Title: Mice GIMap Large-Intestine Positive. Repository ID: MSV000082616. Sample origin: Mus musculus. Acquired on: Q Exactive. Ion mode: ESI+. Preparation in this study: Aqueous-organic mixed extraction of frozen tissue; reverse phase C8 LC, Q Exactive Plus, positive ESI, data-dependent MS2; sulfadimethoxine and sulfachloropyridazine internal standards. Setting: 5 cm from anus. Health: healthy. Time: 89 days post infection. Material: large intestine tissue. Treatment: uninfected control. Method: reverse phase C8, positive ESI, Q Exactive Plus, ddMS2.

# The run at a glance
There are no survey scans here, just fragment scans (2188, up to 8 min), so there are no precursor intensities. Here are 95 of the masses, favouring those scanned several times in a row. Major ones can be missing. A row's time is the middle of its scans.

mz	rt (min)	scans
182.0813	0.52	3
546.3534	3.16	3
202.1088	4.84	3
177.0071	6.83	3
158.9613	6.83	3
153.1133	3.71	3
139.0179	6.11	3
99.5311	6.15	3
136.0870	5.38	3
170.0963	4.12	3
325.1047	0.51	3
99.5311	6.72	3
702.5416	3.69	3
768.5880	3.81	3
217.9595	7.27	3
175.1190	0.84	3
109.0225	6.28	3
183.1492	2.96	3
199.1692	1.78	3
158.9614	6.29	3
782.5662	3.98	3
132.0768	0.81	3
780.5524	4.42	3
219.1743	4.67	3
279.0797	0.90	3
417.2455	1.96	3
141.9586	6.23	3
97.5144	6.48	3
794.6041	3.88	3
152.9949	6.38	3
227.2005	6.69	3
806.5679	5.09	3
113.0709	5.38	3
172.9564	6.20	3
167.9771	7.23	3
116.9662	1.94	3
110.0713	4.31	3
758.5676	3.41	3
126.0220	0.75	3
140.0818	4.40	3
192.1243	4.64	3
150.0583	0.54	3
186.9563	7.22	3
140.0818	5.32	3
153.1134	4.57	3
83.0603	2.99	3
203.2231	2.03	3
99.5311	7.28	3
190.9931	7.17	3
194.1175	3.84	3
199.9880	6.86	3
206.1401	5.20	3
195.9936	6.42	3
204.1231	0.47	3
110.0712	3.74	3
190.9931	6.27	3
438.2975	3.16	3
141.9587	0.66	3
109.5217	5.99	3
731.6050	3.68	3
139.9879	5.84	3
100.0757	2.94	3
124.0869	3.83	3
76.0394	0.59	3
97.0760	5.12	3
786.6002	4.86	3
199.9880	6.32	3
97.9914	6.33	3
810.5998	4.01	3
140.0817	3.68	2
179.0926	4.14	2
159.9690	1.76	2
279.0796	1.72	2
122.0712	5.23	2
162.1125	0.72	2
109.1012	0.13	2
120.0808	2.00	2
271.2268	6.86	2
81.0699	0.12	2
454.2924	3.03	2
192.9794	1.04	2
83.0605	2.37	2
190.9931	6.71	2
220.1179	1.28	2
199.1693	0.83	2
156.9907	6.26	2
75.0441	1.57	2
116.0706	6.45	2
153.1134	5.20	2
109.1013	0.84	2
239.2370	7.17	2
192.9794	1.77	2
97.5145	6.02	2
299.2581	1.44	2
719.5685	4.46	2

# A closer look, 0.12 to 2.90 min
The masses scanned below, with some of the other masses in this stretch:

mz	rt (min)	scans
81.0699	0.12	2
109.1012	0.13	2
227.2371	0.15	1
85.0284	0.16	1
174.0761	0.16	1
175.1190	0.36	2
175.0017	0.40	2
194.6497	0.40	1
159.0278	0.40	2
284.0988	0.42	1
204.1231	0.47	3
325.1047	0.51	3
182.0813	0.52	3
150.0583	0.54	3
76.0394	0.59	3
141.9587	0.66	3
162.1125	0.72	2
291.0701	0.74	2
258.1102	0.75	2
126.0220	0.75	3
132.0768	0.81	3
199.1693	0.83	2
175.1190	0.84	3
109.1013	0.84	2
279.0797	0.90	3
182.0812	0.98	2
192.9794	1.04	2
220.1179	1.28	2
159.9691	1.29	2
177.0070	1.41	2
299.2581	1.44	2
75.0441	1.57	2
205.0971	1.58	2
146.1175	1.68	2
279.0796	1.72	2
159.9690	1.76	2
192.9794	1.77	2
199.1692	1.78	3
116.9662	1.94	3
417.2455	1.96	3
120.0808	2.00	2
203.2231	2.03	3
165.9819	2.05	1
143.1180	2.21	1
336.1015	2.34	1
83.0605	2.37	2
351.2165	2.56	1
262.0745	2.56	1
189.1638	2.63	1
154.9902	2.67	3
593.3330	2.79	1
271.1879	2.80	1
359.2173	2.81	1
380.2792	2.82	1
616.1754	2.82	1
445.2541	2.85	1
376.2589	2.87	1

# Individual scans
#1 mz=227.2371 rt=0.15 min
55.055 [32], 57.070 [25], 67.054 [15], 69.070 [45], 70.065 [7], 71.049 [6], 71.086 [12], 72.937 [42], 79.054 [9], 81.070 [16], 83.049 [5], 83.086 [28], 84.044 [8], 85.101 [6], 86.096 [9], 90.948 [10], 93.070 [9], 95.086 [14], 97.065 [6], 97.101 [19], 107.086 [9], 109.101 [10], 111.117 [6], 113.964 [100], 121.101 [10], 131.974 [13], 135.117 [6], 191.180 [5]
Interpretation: Ion C15H31O+, likely [M+H]+ of C15H30O; structure open. Likely class: Fatty Acyls.
Peak assignments:
- 55.055 C4H7+
- 57.070 C4H9+
- 67.054 C5H7+
- 69.070 C5H9+
- 71.049 C4H7O+
- 71.086 C5H11+
- 81.070 C6H9+
- 83.086 C6H11+
- 85.101 C6H13+
- 95.086 C7H11+
- 97.101 C7H13+
- 109.101 C8H13+
- 111.117 C8H15+

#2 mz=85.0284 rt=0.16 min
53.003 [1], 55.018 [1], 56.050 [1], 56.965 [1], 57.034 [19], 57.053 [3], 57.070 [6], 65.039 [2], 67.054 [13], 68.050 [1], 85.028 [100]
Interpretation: Ion C4H5O2+, likely [M+H]+ of C4H4O2; structure open.

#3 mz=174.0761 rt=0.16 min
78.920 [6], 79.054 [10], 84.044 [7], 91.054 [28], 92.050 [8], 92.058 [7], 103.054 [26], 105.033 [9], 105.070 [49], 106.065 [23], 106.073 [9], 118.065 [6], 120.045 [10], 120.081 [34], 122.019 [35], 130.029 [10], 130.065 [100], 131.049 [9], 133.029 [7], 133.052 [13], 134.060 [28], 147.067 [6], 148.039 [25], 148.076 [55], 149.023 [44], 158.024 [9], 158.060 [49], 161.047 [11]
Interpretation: Composition C7H12NO4+; not identified further. This scan alone may not settle the call. Much of the strong signal is not assigned to this ion.

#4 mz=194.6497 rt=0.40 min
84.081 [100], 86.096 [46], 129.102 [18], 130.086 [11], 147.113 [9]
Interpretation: No confident formula. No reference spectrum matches.

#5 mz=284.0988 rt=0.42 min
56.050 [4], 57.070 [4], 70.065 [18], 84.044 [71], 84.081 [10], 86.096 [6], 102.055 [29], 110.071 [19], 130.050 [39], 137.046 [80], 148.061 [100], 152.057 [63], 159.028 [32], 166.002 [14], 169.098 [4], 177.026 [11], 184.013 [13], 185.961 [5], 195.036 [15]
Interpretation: Level 4: C10H13N5O5 | [M+H]+.
Peak assignments:
- 56.050 C3H6N+
- 57.070 C4H9+
- 70.065 C4H8N+
- 84.044 C4H6NO+
- 84.081 C5H10N+
- 102.055 C4H8NO2+
- 110.071 C5H8N3+
- 130.050 C5H8NO3+
- 137.046 C5H5N4O+
- 148.061 C5H10NO4+
- 152.057 C5H6N5O+
- 169.098 C8H13N2O2+

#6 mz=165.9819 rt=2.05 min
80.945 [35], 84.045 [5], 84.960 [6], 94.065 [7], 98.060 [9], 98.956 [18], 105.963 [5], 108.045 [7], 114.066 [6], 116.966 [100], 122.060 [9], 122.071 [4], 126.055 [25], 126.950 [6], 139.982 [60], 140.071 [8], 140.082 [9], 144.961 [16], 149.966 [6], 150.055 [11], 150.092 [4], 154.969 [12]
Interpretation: No confident formula. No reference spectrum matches.

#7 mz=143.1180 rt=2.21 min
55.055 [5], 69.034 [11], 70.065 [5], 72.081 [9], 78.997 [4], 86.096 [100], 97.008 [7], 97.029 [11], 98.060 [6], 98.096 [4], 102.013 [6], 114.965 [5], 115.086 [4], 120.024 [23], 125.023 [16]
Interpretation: Composition C7H15N2O+; not identified further.
Peak assignments:
- 55.055 C4H7+ loss of C3H8N2O
- 69.034 C4H5O+ loss of C3H10N2
- 70.065 C4H8N+ loss of C3H7NO
- 72.081 C4H10N+ loss of C3H5NO
- 86.096 C5H12N+ loss of C2H3NO
- 98.060 C5H8NO+ loss of C2H7N
- 98.096 C6H12N+ loss of CH3NO
- 115.086 C5H11N2O+ loss of C2H4

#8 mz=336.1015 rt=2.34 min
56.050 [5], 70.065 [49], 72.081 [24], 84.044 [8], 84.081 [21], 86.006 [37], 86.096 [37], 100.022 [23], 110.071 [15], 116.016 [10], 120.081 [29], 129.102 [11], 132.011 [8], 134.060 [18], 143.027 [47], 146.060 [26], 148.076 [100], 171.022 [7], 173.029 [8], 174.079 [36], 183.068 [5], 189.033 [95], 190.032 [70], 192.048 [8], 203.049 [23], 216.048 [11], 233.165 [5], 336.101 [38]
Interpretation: Ion C15H18N3O4S+, likely [M+H]+ of C15H17N3O4S; structure open.
Peak assignments:
- 56.050 C3H6N+
- 70.065 C4H8N+
- 72.081 C4H10N+
- 84.044 C4H6NO+
- 84.081 C5H10N+
- 86.006 C3H4NS+
- 86.096 C5H12N+
- 100.022 C4H6NS+
- 110.071 C5H8N3+
- 116.016 C4H6NOS+
- 120.081 C8H10N+
- 129.102 C6H13N2O+
- 132.011 C4H6NO2S+
- 134.060 C8H8NO+
- 143.027 C5H7N2OS+
- 146.060 C9H8NO+
- 148.076 C9H10NO+
- 174.079 C10H10N2O+•
- 190.032 C10H8NOS+
- 192.048 C10H10NOS+
- 203.049 C7H11N2O3S+
- 216.048 C12H10NOS+
- 336.101 C15H18N3O4S+ precursor
Possible structures for C15H17N3O4S [M+H]+ (probability):
- O=C(O)CNC(=O)C1CSC(Cc2c[nH]c3ccc(O)cc23)N1 (in silico) 0.23
- other 0.77

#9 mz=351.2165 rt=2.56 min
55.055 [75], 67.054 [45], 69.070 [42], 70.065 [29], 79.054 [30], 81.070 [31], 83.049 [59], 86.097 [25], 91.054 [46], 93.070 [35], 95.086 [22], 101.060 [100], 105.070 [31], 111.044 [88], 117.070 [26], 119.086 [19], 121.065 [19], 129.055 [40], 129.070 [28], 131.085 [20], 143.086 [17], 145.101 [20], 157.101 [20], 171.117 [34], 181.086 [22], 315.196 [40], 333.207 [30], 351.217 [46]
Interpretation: [M+H]+ of C20H30O5; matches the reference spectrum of CCC=CCC(O)C=CC1C(O)CC2OC(=CCCCC(=O)O)CC21. (Organic acids and derivatives > Hydroxy acids and derivatives).
Peak assignments:
- 55.055 C4H7+
- 67.054 C5H7+
- 69.070 C5H9+
- 79.054 C6H7+
- 81.070 C6H9+
- 83.049 C5H7O+
- 91.054 C7H7+
- 93.070 C7H9+
- 95.086 C7H11+
- 101.060 C5H9O2+
- 105.070 C8H9+
- 111.044 C6H7O2+
- 117.070 C9H9+
- 119.086 C9H11+
- 121.065 C8H9O+
- 129.055 C6H9O3+
- 129.070 C10H9+
- 131.085 C10H11+
- 143.086 C11H11+
- 157.101 C12H13+
- 171.117 C13H15+
- 181.086 C10H13O3+
- 315.196 C20H27O3+ loss of 2 H2O
- 333.207 C20H29O4+ loss of H2O
- 351.217 C20H31O5+ precursor

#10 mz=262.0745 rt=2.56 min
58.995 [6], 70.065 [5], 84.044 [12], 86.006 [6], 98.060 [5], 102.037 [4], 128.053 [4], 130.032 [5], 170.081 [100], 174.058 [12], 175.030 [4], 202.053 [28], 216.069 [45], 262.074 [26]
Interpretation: Tentative composition C10H16NO5S+.
Peak assignments:
- 58.995 C2H3S+
- 70.065 C4H8N+
- 84.044 C4H6NO+
- 86.006 C3H4NS+
- 98.060 C5H8NO+
- 102.037 C4H8NS+
- 128.053 C6H10NS+
- 130.032 C5H8NOS+
- 170.081 C8H12NO3+ loss of C2H4O2S
- 174.058 C7H12NO2S+ loss of C3H4O3
- 202.053 C8H12NO3S+ loss of C2H4O2
- 216.069 C9H14NO3S+ loss of CH2O2
- 262.074 C10H16NO5S+ precursor

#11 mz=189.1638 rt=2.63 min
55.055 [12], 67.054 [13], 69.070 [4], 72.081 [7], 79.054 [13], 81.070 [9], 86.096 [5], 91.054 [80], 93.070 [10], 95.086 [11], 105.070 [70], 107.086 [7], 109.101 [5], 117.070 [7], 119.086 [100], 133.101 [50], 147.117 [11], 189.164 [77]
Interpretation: Composition C14H21+; not identified further.
Peak assignments:
- 55.055 C4H7+
- 67.054 C5H7+
- 69.070 C5H9+
- 79.054 C6H7+
- 81.070 C6H9+
- 91.054 C7H7+ loss of C7H14
- 93.070 C7H9+ loss of C7H12
- 95.086 C7H11+ loss of C7H10
- 105.070 C8H9+ loss of C6H12
- 107.086 C8H11+ loss of C6H10
- 109.101 C8H13+ loss of C6H8
- 117.070 C9H9+ loss of C5H12
- 119.086 C9H11+ loss of C5H10
- 133.101 C10H13+ loss of C4H8
- 147.117 C11H15+ loss of C3H6
- 189.164 C14H21+ precursor

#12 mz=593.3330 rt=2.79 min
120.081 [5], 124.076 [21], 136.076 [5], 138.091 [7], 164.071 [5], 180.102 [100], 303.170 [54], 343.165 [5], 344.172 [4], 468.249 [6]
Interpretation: [M+H]+ of C33H44N4O6, probably Urobilinogen, CCC1=C(C)C(Cc2[nH]c(Cc3[nH]c(CC4NC(=O)C(C)=C4CC)c(C)c3CCC(=O)O)c(CCC(=O)O)c2C)NC1=O. Likely class: Tetrapyrroles and derivatives.
Peak assignments:
- 120.081 C8H10N+
- 124.076 C7H10NO+
- 136.076 C8H10NO+
- 138.091 C8H12NO+
- 164.071 C9H10NO2+
- 180.102 C10H14NO2+
- 303.170 C17H23N2O3+
- 343.165 C19H23N2O4+
- 468.249 C26H34N3O5+
Possible structures for C33H44N4O6 [M+H]+ (probability):
- Urobilinogen, CCC1=C(C)C(Cc2[nH]c(Cc3[nH]c(CC4NC(=O)C(C)=C4CC)c(C)c3CCC(=O)O)c(CCC(=O)O)c2C)NC1=O 0.71
- CCC1=C(C)C(Cc2[nH]c(Cc3[nH]c(CC4NC(=O)C(CC)=C4C)c(C)c3CCC(=O)O)c(CCC(=O)O)c2C)NC1=O 0.06
- other 0.23

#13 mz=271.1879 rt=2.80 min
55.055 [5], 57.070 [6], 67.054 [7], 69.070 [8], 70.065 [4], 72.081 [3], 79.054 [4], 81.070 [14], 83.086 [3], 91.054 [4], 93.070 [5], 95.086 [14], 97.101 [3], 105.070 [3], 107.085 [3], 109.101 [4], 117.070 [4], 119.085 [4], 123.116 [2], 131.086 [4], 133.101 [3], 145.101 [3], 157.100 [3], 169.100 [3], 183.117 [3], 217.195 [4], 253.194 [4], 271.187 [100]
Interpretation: Small ions: 123.116 C9H15+, 72.081 C4H10N+, 70.065 C4H8N+, 69.070 C5H9+, 67.054 C5H7+, 57.070 C4H9+, 55.055 C4H7+. Often a marker: 70.065 (proline immonium); isomers are possible. No confident formula. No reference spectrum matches.

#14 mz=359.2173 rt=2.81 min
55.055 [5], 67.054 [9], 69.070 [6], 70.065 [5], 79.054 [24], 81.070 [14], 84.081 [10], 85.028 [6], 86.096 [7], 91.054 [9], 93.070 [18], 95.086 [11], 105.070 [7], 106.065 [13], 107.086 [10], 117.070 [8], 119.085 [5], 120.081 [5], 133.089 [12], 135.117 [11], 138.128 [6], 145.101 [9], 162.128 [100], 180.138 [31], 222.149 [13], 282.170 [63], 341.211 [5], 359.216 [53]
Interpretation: Formula candidates: C17H31N2O6+ 0.72. If right, neutral C17H30N2O6, [M+H]+. Under C17H31N2O6+: assigned product ions: 282.170 C15H24NO4+, 222.149 C13H20NO2+, 180.138 C11H18NO+, 162.128 C11H16N+, 145.101 C11H13+, 138.128 C9H16N+, 135.117 C10H15+, 120.081 C8H10N+, 119.085 C9H11+, 117.070 C9H9+, 107.086 C8H11+, 106.065 C7H8N+, 105.070 C8H9+, 95.086 C7H11+, 93.070 C7H9+, 91.054 C7H7+, 86.096 C5H12N+, 85.028 C4H5O2+, 84.081 C5H10N+, 81.070 C6H9+, 79.054 C6H7+, 70.065 C4H8N+, 69.070 C5H9+, 67.054 C5H7+, 55.055 C4H7+. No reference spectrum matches.

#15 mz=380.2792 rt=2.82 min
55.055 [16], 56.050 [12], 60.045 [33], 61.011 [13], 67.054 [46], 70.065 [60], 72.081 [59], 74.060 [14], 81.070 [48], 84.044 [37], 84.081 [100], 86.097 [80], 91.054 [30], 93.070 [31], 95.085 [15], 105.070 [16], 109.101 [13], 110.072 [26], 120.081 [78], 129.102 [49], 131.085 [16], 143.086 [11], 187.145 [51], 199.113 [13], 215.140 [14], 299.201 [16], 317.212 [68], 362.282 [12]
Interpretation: Likely the lipid FA 18:3 amide of threonine (C22H37NO4, [M+H]+).
Peak assignments:
- 55.055 C4H7+
- 56.050 C3H6N+
- 60.045 C2H6NO+
- 67.054 C5H7+
- 70.065 C4H8N+
- 72.081 C4H10N+
- 74.060 C3H8NO+
- 81.070 C6H9+
- 84.044 C4H6NO+
- 84.081 C5H10N+
- 86.097 C5H12N+
- 91.054 C7H7+
- 93.070 C7H9+
- 95.085 C7H11+
- 105.070 C8H9+
- 109.101 C8H13+
- 120.081 C8H10N+
- 131.085 C10H11+
- 143.086 C11H11+
- 199.113 C14H15O+
- 299.201 C20H27O2+
- 317.212 C20H29O3+

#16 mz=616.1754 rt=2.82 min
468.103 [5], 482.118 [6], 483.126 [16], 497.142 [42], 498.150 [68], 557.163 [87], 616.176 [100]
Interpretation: Formula candidates: C22H35ClN3O15+ 0.09. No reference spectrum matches.

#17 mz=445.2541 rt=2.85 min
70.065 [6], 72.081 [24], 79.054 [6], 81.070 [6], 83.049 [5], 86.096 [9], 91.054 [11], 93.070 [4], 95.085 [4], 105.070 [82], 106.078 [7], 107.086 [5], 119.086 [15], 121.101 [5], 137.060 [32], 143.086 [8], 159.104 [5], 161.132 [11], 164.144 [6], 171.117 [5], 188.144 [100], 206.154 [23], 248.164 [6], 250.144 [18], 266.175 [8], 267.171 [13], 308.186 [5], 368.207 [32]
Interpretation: Formula candidates: C21H37N2O8+ 0.55. Under C21H37N2O8+: assigned ions: 368.207 C19H30NO6+, 308.186 C17H26NO4+, 267.171 C14H23N2O3+, 266.175 C15H24NO3+, 250.144 C14H20NO3+, 248.164 C15H22NO2+, 206.154 C13H20NO+, 188.144 C13H18N+, 171.117 C13H15+, 164.144 C11H18N+, 161.132 C12H17+, 143.086 C11H11+, 137.060 C8H9O2+, 121.101 C9H13+, 119.086 C9H11+, 107.086 C8H11+, 105.070 C8H9+, 95.085 C7H11+, 93.070 C7H9+, 91.054 C7H7+, 86.096 C5H12N+, 83.049 C5H7O+, 81.070 C6H9+, 79.054 C6H7+, 72.081 C4H10N+, 70.065 C4H8N+. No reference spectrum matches.

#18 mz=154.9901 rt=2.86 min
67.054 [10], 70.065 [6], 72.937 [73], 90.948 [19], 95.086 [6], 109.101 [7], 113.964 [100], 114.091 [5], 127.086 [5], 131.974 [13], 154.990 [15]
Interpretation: Reads as iron adduct ion (FeC4H7N2O+).

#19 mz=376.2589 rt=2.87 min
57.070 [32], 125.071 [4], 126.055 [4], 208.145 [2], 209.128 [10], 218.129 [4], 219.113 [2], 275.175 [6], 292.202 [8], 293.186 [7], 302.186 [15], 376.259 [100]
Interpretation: [M+H]+ of C21H33N3O3, probably CC(C)(C)C(=O)Nc1cc(NC(=O)C(C)(C)C)cc(NC(=O)C(C)(C)C)c1. Likely class: Benzene and substituted derivatives.
Peak assignments:
- 57.070 C4H9+
- 125.071 C6H9N2O+
- 126.055 C6H8NO2+
- 208.145 C11H18N3O+
- 209.128 C11H17N2O2+
- 218.129 C12H16N3O+
- 219.113 C12H15N2O2+
- 275.175 C16H23N2O2+
- 292.202 C16H26N3O2+ loss of C5H8O
- 293.186 C16H25N2O3+ loss of C5H9N
- 302.186 C17H24N3O2+ loss of C4H10O
- 376.259 C21H34N3O3+ precursor
Possible structures for C21H33N3O3 [M+H]+ (probability):
- CC(C)(C)C(=O)Nc1cc(NC(=O)C(C)(C)C)cc(NC(=O)C(C)(C)C)c1 0.75
- other 0.25

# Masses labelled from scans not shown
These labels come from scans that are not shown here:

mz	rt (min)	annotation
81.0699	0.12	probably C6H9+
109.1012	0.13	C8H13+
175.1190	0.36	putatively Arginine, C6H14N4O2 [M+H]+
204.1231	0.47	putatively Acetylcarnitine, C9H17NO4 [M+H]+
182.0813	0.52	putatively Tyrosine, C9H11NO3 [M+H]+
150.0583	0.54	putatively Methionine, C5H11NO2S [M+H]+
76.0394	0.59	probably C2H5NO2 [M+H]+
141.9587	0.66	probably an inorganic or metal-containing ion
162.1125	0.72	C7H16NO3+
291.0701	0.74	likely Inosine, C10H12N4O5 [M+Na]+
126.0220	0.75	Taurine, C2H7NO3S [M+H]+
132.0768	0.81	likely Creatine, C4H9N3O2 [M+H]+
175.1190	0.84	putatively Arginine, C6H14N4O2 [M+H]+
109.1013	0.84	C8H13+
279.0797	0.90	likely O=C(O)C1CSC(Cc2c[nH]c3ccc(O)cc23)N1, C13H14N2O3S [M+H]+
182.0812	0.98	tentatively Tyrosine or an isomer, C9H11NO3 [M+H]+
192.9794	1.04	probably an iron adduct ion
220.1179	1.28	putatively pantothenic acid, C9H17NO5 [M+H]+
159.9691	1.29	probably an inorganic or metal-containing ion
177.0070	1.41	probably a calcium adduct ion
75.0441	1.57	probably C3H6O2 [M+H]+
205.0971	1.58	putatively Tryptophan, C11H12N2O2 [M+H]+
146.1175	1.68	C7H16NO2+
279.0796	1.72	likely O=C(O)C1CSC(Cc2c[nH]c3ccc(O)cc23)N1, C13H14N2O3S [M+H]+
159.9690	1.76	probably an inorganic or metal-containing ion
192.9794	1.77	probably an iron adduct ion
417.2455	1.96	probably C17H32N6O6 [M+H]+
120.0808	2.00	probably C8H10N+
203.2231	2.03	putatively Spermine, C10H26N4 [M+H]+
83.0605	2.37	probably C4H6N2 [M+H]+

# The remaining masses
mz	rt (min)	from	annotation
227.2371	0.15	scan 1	probably C15H30O [M+H]+
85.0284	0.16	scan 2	probably C4H4O2 [M+H]+
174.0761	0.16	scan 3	probably C7H12NO4+ (the spectrum may be mixed)
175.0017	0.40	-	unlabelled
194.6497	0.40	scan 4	unlabelled
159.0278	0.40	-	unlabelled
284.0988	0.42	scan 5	probably C10H13N5O5 [M+H]+
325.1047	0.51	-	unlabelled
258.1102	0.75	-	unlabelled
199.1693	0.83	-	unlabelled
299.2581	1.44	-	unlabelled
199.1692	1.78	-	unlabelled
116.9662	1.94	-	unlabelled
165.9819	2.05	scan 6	unlabelled
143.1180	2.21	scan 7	C7H15N2O+
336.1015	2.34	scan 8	probably C15H17N3O4S [M+H]+
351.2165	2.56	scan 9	putatively CCC=CCC(O)C=CC1C(O)CC2OC(=CCCCC(=O)O)CC21, C20H30O5 [M+H]+
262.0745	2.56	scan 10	tentatively C10H16NO5S+
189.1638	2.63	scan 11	C14H21+
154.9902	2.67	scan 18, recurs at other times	probably an iron adduct ion (perhaps background, or a peak's tail)
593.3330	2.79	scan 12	likely Urobilinogen, C33H44N4O6 [M+H]+
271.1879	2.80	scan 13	unlabelled
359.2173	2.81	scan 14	unlabelled
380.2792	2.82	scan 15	likely FA 18:3 amide of threonine, C22H37NO4 [M+H]+
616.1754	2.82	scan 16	unlabelled
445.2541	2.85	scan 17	unlabelled
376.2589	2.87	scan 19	likely CC(C)(C)C(=O)Nc1cc(NC(=O)C(C)(C)C)cc(NC(=O)C(C)(C)C)c1, C21H33N3O3 [M+H]+, usually a lab contaminant